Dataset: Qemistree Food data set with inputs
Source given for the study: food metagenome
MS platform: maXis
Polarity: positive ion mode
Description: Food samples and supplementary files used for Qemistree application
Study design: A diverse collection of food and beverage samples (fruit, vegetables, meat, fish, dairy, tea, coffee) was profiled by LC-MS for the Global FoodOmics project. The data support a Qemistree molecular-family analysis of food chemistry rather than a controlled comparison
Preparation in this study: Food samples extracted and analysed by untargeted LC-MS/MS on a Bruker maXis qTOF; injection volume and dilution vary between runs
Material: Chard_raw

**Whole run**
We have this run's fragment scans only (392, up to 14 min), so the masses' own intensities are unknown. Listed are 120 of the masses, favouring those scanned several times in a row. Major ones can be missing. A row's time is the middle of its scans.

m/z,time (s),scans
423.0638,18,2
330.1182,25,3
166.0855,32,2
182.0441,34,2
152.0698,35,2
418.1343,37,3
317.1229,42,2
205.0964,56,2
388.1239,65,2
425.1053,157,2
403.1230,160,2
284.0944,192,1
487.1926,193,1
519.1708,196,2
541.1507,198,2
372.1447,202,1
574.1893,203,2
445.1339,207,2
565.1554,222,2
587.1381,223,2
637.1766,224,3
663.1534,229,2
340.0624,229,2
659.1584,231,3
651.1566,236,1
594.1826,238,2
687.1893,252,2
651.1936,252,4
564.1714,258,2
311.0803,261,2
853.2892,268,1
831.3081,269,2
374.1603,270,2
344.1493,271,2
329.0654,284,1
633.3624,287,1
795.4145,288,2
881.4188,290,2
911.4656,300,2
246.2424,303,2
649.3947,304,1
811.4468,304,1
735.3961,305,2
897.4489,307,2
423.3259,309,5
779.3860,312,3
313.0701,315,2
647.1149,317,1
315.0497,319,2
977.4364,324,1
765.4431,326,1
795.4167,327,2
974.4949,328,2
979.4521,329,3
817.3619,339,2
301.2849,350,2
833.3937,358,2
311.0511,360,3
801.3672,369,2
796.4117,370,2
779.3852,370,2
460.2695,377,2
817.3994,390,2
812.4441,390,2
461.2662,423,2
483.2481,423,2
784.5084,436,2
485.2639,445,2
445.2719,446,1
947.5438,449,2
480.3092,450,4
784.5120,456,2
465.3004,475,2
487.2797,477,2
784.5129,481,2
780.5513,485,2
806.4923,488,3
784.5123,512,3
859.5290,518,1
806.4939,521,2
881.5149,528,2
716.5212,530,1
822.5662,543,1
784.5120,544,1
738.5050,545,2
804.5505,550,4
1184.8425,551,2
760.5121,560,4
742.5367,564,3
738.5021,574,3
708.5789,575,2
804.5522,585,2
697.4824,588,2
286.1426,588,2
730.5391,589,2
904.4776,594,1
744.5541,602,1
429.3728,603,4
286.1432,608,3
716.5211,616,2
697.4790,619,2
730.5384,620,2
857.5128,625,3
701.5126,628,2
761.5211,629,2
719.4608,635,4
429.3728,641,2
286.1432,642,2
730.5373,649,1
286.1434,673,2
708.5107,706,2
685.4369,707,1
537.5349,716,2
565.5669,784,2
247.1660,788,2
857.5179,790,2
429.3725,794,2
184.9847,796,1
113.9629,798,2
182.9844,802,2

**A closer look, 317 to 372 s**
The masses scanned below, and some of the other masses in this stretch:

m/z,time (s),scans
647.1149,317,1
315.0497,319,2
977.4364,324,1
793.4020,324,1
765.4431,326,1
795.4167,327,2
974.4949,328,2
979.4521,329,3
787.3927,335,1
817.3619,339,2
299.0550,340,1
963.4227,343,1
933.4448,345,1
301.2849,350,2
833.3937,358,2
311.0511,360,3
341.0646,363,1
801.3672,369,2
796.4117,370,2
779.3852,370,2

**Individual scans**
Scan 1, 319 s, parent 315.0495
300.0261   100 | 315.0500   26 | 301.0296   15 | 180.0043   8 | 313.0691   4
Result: Ion C16H11O7+, likely [M+H]+ of C16H10O7; structure open. Confidence 0.90.
Assigned peaks:
- 300.0261: C15H8O7+•
- 315.0500: C16H11O7+ precursor

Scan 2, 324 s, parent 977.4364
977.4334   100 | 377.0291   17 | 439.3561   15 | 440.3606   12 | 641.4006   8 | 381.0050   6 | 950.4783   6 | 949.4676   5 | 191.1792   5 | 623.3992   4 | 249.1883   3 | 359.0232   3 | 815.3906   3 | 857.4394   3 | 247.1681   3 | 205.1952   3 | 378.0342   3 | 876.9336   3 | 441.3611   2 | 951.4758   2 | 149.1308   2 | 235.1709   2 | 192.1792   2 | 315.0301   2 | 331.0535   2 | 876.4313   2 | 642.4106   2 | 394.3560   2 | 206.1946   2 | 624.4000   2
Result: Ion C47H70NaO20+, likely [M+Na]+ of C47H70O20; structure open. Confidence 0.81. Likely class: Prenol lipids.
Assigned peaks:
- 149.1308: C11H17+
- 191.1792: C14H23+
- 205.1952: C15H25+
- 247.1681: C16H23O2+
- 315.0301: C10H12NaO10+
- 359.0232: C13H11O12+
- 439.3561: C30H47O2+
- 876.4313: C42H68O19+•
- 977.4334: C47H70NaO20+ precursor
Ranked candidates for C47H70O20 [M+Na]+:
- CC1(C)CCC2(C(=O)OC3OC(CO)C(O)C(O)C3O)CCC3(C)C(=CCC4C5(C)CCC(OC6OC(C(=O)O)C7OC(O)(C(=O)O)C(OCC(=O)O)OC7C6O)C(C)(C)C5CCC43C)C2C1 (0.26)
- CC1(C)CCC2(C(=O)OC3OC(CO)C(O)C(O)C3O)CCC3(C)C(=CCC4C5(C)CCC(OC6OC(C(=O)O)C(O)C7OC(O)(C(=O)O)C(OCC(=O)O)OC67)C(C)(C)C5CCC43C)C2C1 (0.17)
- CC1(C)CC(C(=O)OC2OC(CO)C(O)C(O)C2O)C2CCC3(C)C(=CCC4C5(C)CCC(OC6OC(C(=O)O)C7OC(O)(C(=O)O)C(OCC(=O)O)OC7C6O)C(C)(C)C5CCC43C)C2C1 (0.03)
- not listed (0.54)

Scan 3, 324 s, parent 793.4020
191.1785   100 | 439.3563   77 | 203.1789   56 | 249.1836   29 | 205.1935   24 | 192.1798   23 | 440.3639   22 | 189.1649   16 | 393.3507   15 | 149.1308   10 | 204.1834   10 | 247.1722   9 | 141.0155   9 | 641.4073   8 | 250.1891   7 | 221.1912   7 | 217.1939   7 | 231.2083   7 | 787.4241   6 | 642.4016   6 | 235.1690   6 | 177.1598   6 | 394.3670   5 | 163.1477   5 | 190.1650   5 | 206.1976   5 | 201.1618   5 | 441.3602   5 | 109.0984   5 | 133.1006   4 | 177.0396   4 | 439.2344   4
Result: Best ion formula, uncertain: C41H61O15+. Confidence 0.57.
Assigned peaks:
- 133.1006: C10H13+
- 149.1308: C11H17+
- 163.1477: C12H19+
- 177.0396: C6H9O6+
- 191.1785: C14H23+
- 201.1618: C15H21+
- 203.1789: C15H23+
- 205.1935: C15H25+
- 217.1939: C16H25+
- 231.2083: C17H27+
- 235.1690: C15H23O2+
- 249.1836: C16H25O2+
- 393.3507: C29H45+
- 439.3563: C30H47O2+
- 440.3639: C30H48O2+•
Ranked candidates for C41H60O15 [M+H]+:
- Betavulgaroside II, CC1(C)CCC2(C(=O)O)CCC3(C)C(=CCC4C5(C)CCC(OC6OC(C(=O)O)C7OC(O)(C(=O)O)C(OCC(=O)O)OC7C6O)C(C)(C)C5CCC43C)C2C1 (0.41)
- not listed (0.59)

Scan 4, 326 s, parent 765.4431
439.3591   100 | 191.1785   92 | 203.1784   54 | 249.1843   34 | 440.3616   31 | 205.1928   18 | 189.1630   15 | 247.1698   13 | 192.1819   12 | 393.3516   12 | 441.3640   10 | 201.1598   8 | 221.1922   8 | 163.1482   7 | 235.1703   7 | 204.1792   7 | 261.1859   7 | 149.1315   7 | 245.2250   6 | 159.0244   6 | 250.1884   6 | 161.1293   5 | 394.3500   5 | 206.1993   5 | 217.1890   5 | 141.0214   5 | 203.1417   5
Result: The ion is C41H65O13+. Confidence 0.98. Likely class: Prenol lipids.
Assigned peaks:
- 149.1315: C11H17+
- 163.1482: C12H19+
- 189.1630: C14H21+
- 191.1785: C14H23+
- 203.1417: C14H19O+
- 203.1784: C15H23+
- 205.1928: C15H25+
- 245.2250: C18H29+
- 247.1698: C16H23O2+
- 249.1843: C16H25O2+
- 393.3516: C29H45+

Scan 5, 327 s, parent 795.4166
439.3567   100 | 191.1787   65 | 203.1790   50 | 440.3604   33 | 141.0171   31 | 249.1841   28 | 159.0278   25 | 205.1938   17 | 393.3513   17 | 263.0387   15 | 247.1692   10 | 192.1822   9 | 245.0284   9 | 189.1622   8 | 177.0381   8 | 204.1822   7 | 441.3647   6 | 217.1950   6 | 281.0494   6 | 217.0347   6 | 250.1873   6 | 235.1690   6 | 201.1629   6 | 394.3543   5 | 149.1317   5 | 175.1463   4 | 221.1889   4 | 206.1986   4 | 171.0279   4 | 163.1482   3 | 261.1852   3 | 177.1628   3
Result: Tentatively Betavulgaroside IV, CC1(C)CCC2(C(=O)O)CCC3(C)C(=CCC4C5(C)CCC(OC6OC(C(=O)O)C(O)C(OC(OCC(=O)O)C(O)C(=O)O)C6O)C(C)(C)C5CCC43C)C2C1 or a related isomer (C41H62O15, [M+H]+). Confidence 0.69.
Assigned peaks:
- 141.0171: C6H5O4+
- 149.1317: C11H17+
- 159.0278: C6H7O5+
- 175.1463: C13H19+
- 177.0381: C6H9O6+
- 189.1622: C14H21+
- 191.1787: C14H23+
- 201.1629: C15H21+
- 203.1790: C15H23+
- 205.1938: C15H25+
- 217.0347: C8H9O7+
- 217.1950: C16H25+
- 221.1889: C15H25O+
- 235.1690: C15H23O2+
- 245.0284: C9H9O8+
- 247.1692: C16H23O2+
- 249.1841: C16H25O2+
- 263.0387: C9H11O9+
- 281.0494: C9H13O10+
- 393.3513: C29H45+
- 439.3567: C30H47O2+

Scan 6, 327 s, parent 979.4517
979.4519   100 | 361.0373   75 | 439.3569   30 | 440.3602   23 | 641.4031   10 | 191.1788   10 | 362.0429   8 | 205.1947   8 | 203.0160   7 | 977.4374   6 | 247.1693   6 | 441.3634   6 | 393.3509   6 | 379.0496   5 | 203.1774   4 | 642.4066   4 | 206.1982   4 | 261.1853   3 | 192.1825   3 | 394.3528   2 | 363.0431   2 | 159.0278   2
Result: [M+Na]+ of C47H72O20; probably Betavulgaroside III, CC1(C)CCC2(C(=O)OC3OC(CO)C(O)C(O)C3O)CCC3(C)C(=CCC4C5(C)CCC(OC6OC(C(=O)O)C(O)C(OC(OCC(=O)O)C(O)C(=O)O)C6O)C(C)(C)C5CCC43C)C2C1 or a near isomer. Confidence 0.75. Likely class: Prenol lipids.
Assigned peaks:
- 191.1788: C14H23+
- 203.0160: C5H8NaO7+
- 205.1947: C15H25+
- 247.1693: C16H23O2+
- 261.1853: C17H25O2+
- 393.3509: C29H45+
- 439.3569: C30H47O2+
- 979.4519: C47H72NaO20+ precursor

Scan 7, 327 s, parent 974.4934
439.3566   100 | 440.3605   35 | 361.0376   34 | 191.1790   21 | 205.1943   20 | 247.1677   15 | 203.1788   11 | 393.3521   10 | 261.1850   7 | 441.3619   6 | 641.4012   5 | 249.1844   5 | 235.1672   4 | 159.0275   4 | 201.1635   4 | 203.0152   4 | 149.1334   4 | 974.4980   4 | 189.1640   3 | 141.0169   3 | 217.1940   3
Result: Elutes with scan 6, and together they fit one molecule, C47H72O20, as [M+Na]+ there and [M+NH4]+ here. [M+NH4]+ of C47H72O20: Betavulgaroside III, CC1(C)CCC2(C(=O)OC3OC(CO)C(O)C(O)C3O)CCC3(C)C(=CCC4C5(C)CCC(OC6OC(C(=O)O)C(O)C(OC(OCC(=O)O)C(O)C(=O)O)C6O)C(C)(C)C5CCC43C)C2C1, or an isomer much like it. Confidence 0.92.
Assigned peaks:
- 159.0275: C6H7O5+
- 191.1790: C14H23+
- 201.1635: C15H21+
- 203.1788: C15H23+
- 205.1943: C15H25+
- 235.1672: C15H23O2+
- 247.1677: C16H23O2+
- 249.1844: C16H25O2+
- 261.1850: C17H25O2+
- 361.0376: C13H13O12+
- 393.3521: C29H45+
- 439.3566: C30H47O2+
- 641.4012: C38H57O8+
- 974.4980: C47H76NO20+ precursor
Ranked candidates for C47H72O20 [M+NH4]+:
- Betavulgaroside III, CC1(C)CCC2(C(=O)OC3OC(CO)C(O)C(O)C3O)CCC3(C)C(=CCC4C5(C)CCC(OC6OC(C(=O)O)C(O)C(OC(OCC(=O)O)C(O)C(=O)O)C6O)C(C)(C)C5CCC43C)C2C1 (0.45)
- not listed (0.55)

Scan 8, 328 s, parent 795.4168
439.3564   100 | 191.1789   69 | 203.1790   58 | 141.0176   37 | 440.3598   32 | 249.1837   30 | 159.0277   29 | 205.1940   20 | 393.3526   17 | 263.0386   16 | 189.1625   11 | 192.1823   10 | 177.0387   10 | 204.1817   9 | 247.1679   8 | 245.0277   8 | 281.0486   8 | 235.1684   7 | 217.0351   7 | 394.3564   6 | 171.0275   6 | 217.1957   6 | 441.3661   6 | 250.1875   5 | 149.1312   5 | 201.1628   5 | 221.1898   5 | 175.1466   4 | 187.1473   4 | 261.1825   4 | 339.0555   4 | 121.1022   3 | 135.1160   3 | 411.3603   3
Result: Tentatively Betavulgaroside IV, CC1(C)CCC2(C(=O)O)CCC3(C)C(=CCC4C5(C)CCC(OC6OC(C(=O)O)C(O)C(OC(OCC(=O)O)C(O)C(=O)O)C6O)C(C)(C)C5CCC43C)C2C1 or a related isomer (C41H62O15, [M+H]+). Confidence 0.69.
Assigned peaks:
- 141.0176: C6H5O4+
- 149.1312: C11H17+
- 159.0277: C6H7O5+
- 171.0275: C7H7O5+
- 177.0387: C6H9O6+
- 189.1625: C14H21+
- 191.1789: C14H23+
- 201.1628: C15H21+
- 203.1790: C15H23+
- 205.1940: C15H25+
- 221.1898: C15H25O+
- 235.1684: C15H23O2+
- 245.0277: C9H9O8+
- 247.1679: C16H23O2+
- 249.1837: C16H25O2+
- 263.0386: C9H11O9+
- 281.0486: C9H13O10+
- 439.3564: C30H47O2+

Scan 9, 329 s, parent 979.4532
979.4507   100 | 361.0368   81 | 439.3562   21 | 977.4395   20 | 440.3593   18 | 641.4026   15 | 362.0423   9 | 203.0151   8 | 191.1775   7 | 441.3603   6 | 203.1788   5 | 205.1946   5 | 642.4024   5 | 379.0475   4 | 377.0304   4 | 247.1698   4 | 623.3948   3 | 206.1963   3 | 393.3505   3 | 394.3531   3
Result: [M+Na]+ of C47H72O20; probably Betavulgaroside III, CC1(C)CCC2(C(=O)OC3OC(CO)C(O)C(O)C3O)CCC3(C)C(=CCC4C5(C)CCC(OC6OC(C(=O)O)C(O)C(OC(OCC(=O)O)C(O)C(=O)O)C6O)C(C)(C)C5CCC43C)C2C1 or a near isomer. Confidence 0.76. Likely class: Prenol lipids.
Assigned peaks:
- 191.1775: C14H23+
- 203.0151: C5H8NaO7+
- 203.1788: C15H23+
- 205.1946: C15H25+
- 247.1698: C16H23O2+
- 439.3562: C30H47O2+
- 440.3593: C28H49NaO2+•
- 979.4507: C47H72NaO20+ precursor

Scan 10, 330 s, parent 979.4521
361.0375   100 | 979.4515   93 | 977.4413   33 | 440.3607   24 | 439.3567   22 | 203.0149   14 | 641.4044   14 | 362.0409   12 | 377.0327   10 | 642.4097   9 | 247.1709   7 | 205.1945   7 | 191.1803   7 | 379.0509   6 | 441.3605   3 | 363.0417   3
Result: [M+Na]+ of C47H72O20; probably Betavulgaroside III, CC1(C)CCC2(C(=O)OC3OC(CO)C(O)C(O)C3O)CCC3(C)C(=CCC4C5(C)CCC(OC6OC(C(=O)O)C(O)C(OC(OCC(=O)O)C(O)C(=O)O)C6O)C(C)(C)C5CCC43C)C2C1 or a near isomer. Confidence 0.77. Likely class: Prenol lipids.
Assigned peaks:
- 203.0149: C5H8NaO7+
- 205.1945: C15H25+
- 439.3567: C30H47O2+
- 979.4515: C47H72NaO20+ precursor

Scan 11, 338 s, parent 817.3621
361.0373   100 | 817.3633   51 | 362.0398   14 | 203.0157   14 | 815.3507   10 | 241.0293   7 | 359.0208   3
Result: Best ion formula, uncertain: C40H58NaO16+. Confidence 0.66.
Assigned peaks:
- 203.0157: C5H8NaO7+
- 241.0293: C8H10NaO7+
- 817.3633: C40H58NaO16+ precursor

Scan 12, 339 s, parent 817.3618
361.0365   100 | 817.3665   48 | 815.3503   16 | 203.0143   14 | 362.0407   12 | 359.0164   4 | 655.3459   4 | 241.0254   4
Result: Best ion formula, uncertain: C40H58NaO16+. Confidence 0.66.
Assigned peaks:
- 203.0143: C5H8NaO7+
- 817.3665: C40H58NaO16+ precursor

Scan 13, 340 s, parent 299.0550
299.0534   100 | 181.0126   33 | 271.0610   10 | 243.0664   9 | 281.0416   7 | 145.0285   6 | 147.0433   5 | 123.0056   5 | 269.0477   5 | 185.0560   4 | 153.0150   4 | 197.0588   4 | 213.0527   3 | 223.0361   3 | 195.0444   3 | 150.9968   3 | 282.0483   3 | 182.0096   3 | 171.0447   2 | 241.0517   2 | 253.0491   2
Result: Losses from the precursor: C3H2O3 to 213.0527. No formula scored well. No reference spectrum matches.

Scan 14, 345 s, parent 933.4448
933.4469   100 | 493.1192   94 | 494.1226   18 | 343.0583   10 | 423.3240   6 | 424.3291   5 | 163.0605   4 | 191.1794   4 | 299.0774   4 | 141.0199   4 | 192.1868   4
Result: Ion C46H70NaO18+, likely [M+Na]+ of C46H70O18; structure open.

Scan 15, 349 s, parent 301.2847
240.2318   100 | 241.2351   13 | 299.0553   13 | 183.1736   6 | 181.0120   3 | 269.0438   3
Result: [M+H]+ of C17H36N2O2; probably lauramidopropyl dimethylamine oxide, CCCCCCCCCCCC(=O)NCCC[N+](C)(C)[O-] or a near isomer. Confidence 0.75. Likely class: Fatty Acyls.
Assigned peaks:
- 183.1736: C12H23O+
- 240.2318: C15H30NO+ (C2H7NO lost)

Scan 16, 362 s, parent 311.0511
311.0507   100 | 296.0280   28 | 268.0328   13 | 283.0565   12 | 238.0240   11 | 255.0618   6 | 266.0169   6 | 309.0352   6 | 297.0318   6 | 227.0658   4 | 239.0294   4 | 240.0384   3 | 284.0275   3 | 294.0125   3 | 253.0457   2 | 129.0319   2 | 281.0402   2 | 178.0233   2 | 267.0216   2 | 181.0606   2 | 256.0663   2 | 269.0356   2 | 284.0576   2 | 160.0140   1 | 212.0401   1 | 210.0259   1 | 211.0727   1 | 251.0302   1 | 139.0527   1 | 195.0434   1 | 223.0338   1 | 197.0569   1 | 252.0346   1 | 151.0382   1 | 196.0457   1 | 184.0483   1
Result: Losses from the precursor: CO to 283.0565. Candidate ion formulas, none certain: C10H16O9P+, score 0.11; C15H12NaO6+, score 0.09. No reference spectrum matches.

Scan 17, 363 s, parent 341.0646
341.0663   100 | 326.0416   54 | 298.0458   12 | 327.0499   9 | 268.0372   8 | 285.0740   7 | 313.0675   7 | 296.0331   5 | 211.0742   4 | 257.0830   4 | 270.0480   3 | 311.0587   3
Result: Best ion formula, uncertain: C18H13O7+. Confidence 0.81.
Assigned peaks:
- 211.0742: C14H11O2+
- 268.0372: C15H8O5+•
- 285.0740: C16H13O5+ (C2O2 lost)
- 298.0458: C16H10O6+•
- 313.0675: C17H13O6+ (CO lost)
- 326.0416: C17H10O7+•
- 327.0499: C17H11O7+ (CH2 lost)
- 341.0663: C18H13O7+ precursor

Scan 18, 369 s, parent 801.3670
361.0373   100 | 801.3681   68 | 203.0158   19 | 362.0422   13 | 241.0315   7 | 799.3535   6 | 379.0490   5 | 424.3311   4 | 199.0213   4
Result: Ion C40H58NaO15+, likely [M+Na]+ of C40H58O15; structure open. Confidence 0.85.
Assigned peaks:
- 203.0158: C5H8NaO7+
- 801.3681: C40H58NaO15+ precursor
Ranked candidates for C40H58O15 [M+Na]+:
- C=C1CCC2(C(=O)O)CCC3(C)C(=CCC4C5(C)CCC(OC6OC(C(=O)O)C(O)C(OC(OCC(=O)O)C(O)C(=O)O)C6O)C(C)(C)C5CCC43C)C2C1 (in silico) (0.16)
- CC12CCC3(C(=O)O)C(C1)C1=CCC4C5(C)CCC(OC6OC(C(=O)O)C(O)C(OC(OCC(=O)O)C(O)C(=O)O)C6O)C(C)(C)C5CCC4(C)C1(C)CC23 (in silico) (0.03)
- not listed (0.81)

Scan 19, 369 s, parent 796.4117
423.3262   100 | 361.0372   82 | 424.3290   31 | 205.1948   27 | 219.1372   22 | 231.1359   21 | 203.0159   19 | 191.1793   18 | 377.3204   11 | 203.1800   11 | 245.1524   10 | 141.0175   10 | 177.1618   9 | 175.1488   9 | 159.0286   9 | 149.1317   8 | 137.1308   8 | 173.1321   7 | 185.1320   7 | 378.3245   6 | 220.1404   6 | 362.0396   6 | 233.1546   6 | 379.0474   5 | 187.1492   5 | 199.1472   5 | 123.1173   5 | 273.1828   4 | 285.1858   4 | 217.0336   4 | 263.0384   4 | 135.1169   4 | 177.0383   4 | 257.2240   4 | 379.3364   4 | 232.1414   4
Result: Appears at about the same time as scan 18, and together they fit one molecule, C40H58O15, as [M+Na]+ there and [M+NH4]+ here. So this ion is probably C40H62NO15+.
Assigned peaks:
- 123.1173: C9H15+
- 137.1308: C10H17+
- 141.0175: C6H5O4+
- 149.1317: C11H17+
- 159.0286: C6H7O5+
- 173.1321: C13H17+
- 177.1618: C13H21+
- 185.1320: C14H17+
- 191.1793: C14H23+
- 199.1472: C15H19+
- 205.1948: C15H25+
- 219.1372: C14H19O2+
- 231.1359: C15H19O2+
- 245.1524: C16H21O2+
- 273.1828: C18H25O2+
- 361.0372: C13H13O12+
- 377.3204: C28H41+
- 379.0474: C13H15O13+
- 423.3262: C29H43O2+

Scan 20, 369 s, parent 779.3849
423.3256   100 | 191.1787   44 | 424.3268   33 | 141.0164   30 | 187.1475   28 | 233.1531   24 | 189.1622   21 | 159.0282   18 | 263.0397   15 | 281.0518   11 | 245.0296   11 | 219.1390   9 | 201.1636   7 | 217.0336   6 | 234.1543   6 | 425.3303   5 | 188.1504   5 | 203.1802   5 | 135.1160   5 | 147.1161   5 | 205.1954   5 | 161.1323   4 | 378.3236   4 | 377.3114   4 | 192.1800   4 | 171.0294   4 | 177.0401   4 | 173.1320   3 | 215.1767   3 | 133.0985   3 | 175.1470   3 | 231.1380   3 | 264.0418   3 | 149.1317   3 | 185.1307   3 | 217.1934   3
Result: Elutes with scan 18, and the two masses fit one molecule, C40H58O15, as [M+Na]+ there and [M+H]+ here. The ion is then C40H59O15+.
Assigned peaks:
- 135.1160: C10H15+
- 141.0164: C6H5O4+
- 147.1161: C11H15+
- 159.0282: C6H7O5+
- 161.1323: C12H17+
- 187.1475: C14H19+
- 189.1622: C14H21+
- 191.1787: C14H23+
- 201.1636: C15H21+
- 205.1954: C15H25+
- 217.0336: C8H9O7+
- 233.1531: C15H21O2+
- 245.0296: C9H9O8+
- 263.0397: C9H11O9+
- 423.3256: C29H43O2+

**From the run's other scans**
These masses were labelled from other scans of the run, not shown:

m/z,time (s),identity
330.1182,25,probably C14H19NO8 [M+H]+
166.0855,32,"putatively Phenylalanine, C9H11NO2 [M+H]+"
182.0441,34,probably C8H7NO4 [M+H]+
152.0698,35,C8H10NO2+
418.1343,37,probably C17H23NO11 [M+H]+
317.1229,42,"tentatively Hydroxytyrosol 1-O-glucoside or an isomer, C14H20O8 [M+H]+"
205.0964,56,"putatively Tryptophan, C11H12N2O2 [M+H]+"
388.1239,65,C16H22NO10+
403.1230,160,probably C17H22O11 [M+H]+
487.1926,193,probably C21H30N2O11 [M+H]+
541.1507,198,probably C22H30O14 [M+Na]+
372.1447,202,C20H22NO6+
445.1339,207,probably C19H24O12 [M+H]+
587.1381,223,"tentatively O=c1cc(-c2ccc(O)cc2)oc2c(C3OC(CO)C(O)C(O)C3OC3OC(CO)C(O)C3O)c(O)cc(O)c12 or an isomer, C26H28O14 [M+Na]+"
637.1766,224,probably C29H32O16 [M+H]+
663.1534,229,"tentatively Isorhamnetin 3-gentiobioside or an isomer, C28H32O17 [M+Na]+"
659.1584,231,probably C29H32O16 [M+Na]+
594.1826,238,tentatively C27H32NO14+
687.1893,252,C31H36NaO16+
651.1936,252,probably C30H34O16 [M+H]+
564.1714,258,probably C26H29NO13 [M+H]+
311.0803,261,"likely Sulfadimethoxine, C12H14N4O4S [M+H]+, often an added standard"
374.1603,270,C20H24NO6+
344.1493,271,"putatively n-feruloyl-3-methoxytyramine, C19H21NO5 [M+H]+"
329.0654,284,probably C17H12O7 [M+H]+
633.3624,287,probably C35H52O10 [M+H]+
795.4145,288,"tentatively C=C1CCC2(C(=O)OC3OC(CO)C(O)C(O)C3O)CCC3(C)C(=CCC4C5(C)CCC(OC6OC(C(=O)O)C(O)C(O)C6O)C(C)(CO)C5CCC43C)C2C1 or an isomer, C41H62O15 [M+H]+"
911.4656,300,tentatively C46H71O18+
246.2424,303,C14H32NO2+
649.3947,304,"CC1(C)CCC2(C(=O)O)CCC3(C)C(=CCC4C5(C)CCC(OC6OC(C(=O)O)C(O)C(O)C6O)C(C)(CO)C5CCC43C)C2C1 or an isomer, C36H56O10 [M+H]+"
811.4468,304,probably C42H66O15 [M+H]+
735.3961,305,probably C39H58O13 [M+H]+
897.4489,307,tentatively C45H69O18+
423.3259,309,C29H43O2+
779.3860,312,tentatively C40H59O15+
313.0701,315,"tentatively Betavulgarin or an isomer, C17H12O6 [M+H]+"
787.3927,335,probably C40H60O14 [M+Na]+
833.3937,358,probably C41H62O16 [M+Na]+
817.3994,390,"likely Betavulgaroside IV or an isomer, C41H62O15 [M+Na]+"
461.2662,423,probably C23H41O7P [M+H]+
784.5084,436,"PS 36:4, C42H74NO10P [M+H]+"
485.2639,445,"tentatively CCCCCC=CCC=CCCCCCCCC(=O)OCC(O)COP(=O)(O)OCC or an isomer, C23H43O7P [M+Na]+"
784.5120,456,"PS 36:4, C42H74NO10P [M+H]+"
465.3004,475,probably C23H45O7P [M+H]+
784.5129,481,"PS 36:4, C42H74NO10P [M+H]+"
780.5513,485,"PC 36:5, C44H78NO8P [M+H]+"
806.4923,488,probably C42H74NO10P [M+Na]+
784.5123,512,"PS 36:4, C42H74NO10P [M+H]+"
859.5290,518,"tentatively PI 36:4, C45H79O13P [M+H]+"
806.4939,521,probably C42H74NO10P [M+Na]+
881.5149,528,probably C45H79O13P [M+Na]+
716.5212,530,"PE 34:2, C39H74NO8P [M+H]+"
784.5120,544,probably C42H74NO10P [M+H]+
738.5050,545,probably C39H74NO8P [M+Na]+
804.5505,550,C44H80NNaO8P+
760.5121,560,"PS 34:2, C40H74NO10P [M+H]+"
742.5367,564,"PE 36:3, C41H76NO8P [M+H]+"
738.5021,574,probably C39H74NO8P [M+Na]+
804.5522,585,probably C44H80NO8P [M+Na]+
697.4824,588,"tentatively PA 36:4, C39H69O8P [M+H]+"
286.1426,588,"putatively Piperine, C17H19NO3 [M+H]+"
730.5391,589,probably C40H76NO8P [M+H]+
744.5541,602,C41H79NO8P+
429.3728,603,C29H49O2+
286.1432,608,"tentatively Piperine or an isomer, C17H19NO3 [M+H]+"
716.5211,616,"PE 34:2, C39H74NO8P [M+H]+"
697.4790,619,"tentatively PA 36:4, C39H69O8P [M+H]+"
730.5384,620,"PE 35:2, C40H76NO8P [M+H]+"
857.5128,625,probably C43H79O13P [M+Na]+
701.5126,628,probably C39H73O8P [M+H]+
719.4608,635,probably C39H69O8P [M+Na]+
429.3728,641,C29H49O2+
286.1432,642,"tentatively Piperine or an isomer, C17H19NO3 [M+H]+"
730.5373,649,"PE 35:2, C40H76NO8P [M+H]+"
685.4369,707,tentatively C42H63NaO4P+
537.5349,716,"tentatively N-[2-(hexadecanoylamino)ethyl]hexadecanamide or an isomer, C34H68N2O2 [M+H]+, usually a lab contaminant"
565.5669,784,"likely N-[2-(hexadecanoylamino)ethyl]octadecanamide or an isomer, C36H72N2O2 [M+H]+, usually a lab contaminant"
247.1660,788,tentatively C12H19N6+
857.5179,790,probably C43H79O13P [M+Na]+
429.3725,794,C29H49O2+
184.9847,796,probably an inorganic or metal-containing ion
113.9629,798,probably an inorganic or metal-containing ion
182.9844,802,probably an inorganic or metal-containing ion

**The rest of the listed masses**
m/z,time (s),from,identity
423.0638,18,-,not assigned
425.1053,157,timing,probably [M+Na]+ of the molecule that gives 403.1230 (C17H22O11)
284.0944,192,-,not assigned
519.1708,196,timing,probably [M+H]+ of the molecule that gives 541.1507 (C22H30O14)
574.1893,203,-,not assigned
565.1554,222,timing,probably [M+H]+ of the molecule that gives 587.1381 (C26H28O14)
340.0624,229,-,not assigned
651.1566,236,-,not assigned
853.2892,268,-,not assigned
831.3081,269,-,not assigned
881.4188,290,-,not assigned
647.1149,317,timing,probably [2M+Na]+ of the molecule that gives 313.0701 (tentatively Betavulgarin or an isomer)
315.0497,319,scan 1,probably C16H10O7 [M+H]+
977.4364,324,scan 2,probably C47H70O20 [M+Na]+
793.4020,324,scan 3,tentatively C41H61O15+
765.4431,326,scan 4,C41H65O13+
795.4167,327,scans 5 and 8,"tentatively Betavulgaroside IV or an isomer, C41H62O15 [M+H]+"
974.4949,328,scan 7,"Betavulgaroside III or an isomer, C47H72O20 [M+NH4]+"
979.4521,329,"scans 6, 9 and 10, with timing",probably [M+Na]+ of the molecule that gives 974.4949 (Betavulgaroside III or an isomer)
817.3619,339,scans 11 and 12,tentatively C40H58NaO16+
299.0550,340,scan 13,not assigned
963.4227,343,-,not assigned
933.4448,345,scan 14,probably C46H70O18 [M+Na]+
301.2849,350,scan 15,"likely lauramidopropyl dimethylamine oxide or an isomer, C17H36N2O2 [M+H]+, usually a lab contaminant"
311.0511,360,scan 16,not assigned
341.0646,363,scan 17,tentatively C18H13O7+
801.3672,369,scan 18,probably C40H58O15 [M+Na]+
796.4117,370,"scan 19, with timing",probably [M+NH4]+ of the molecule that gives 801.3672 (C40H58O15)
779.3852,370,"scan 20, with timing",probably [M+H]+ of the molecule that gives 801.3672 (C40H58O15)
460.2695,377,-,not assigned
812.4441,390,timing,probably [M+NH4]+ of the molecule that gives 817.3994 (likely Betavulgaroside IV or an isomer)
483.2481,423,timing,probably [M+Na]+ of the molecule that gives 461.2662 (C23H41O7P)
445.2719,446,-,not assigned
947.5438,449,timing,probably [2M+Na]+ of the molecule that gives 485.2639 (tentatively CCCCCC=CCC=CCCCCCCCC(=O)OCC(O)COP(=O)(O)OCC or an isomer)
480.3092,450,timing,probably [M+NH4]+ of the molecule that gives 485.2639 (tentatively CCCCCC=CCC=CCCCCCCCC(=O)OCC(O)COP(=O)(O)OCC or an isomer)
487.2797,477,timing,probably [M+Na]+ of the molecule that gives 465.3004 (C23H45O7P)
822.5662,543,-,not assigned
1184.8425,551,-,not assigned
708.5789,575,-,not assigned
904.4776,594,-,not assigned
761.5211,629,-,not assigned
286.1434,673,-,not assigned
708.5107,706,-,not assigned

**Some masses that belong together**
- At 160 s, 2 masses probably come from one molecule, C17H22O11: 403.1230 [M+H]+ and 425.1053 [M+Na]+.
- At 198 s, 2 masses probably come from one molecule, C22H30O14: 541.1507 [M+Na]+ and 519.1708 [M+H]+.
- At 223 s, 2 masses probably come from one molecule, tentatively O=c1cc(-c2ccc(O)cc2)oc2c(C3OC(CO)C(O)C(O)C3OC3OC(CO)C(O)C3O)c(O)cc(O)c12 or an isomer (C26H28O14): 587.1381 [M+Na]+ and 565.1554 [M+H]+.
- At 315 s, 2 masses probably come from one molecule, tentatively Betavulgarin or an isomer (C17H12O6): 313.0701 [M+H]+ and 647.1149 [2M+Na]+.
- At 328 s, 2 masses probably come from one molecule, Betavulgaroside III or an isomer (C47H72O20): 974.4949 [M+NH4]+ and 979.4521 [M+Na]+.
- At 369 s, 3 masses probably come from one molecule, C40H58O15: 801.3672 [M+Na]+, 779.3852 [M+H]+ and 796.4117 [M+NH4]+.
- At 390 s, 2 masses probably come from one molecule, likely Betavulgaroside IV or an isomer (C41H62O15): 817.3994 [M+Na]+ and 812.4441 [M+NH4]+.
- At 423 s, 2 masses probably come from one molecule, C23H41O7P: 461.2662 [M+H]+ and 483.2481 [M+Na]+.
- At 445 s, 3 masses probably come from one molecule, tentatively CCCCCC=CCC=CCCCCCCCC(=O)OCC(O)COP(=O)(O)OCC or an isomer (C23H43O7P): 485.2639 [M+Na]+, 480.3092 [M+NH4]+ and 947.5438 [2M+Na]+.
- At 475 s, 2 masses probably come from one molecule, C23H45O7P: 465.3004 [M+H]+ and 487.2797 [M+Na]+.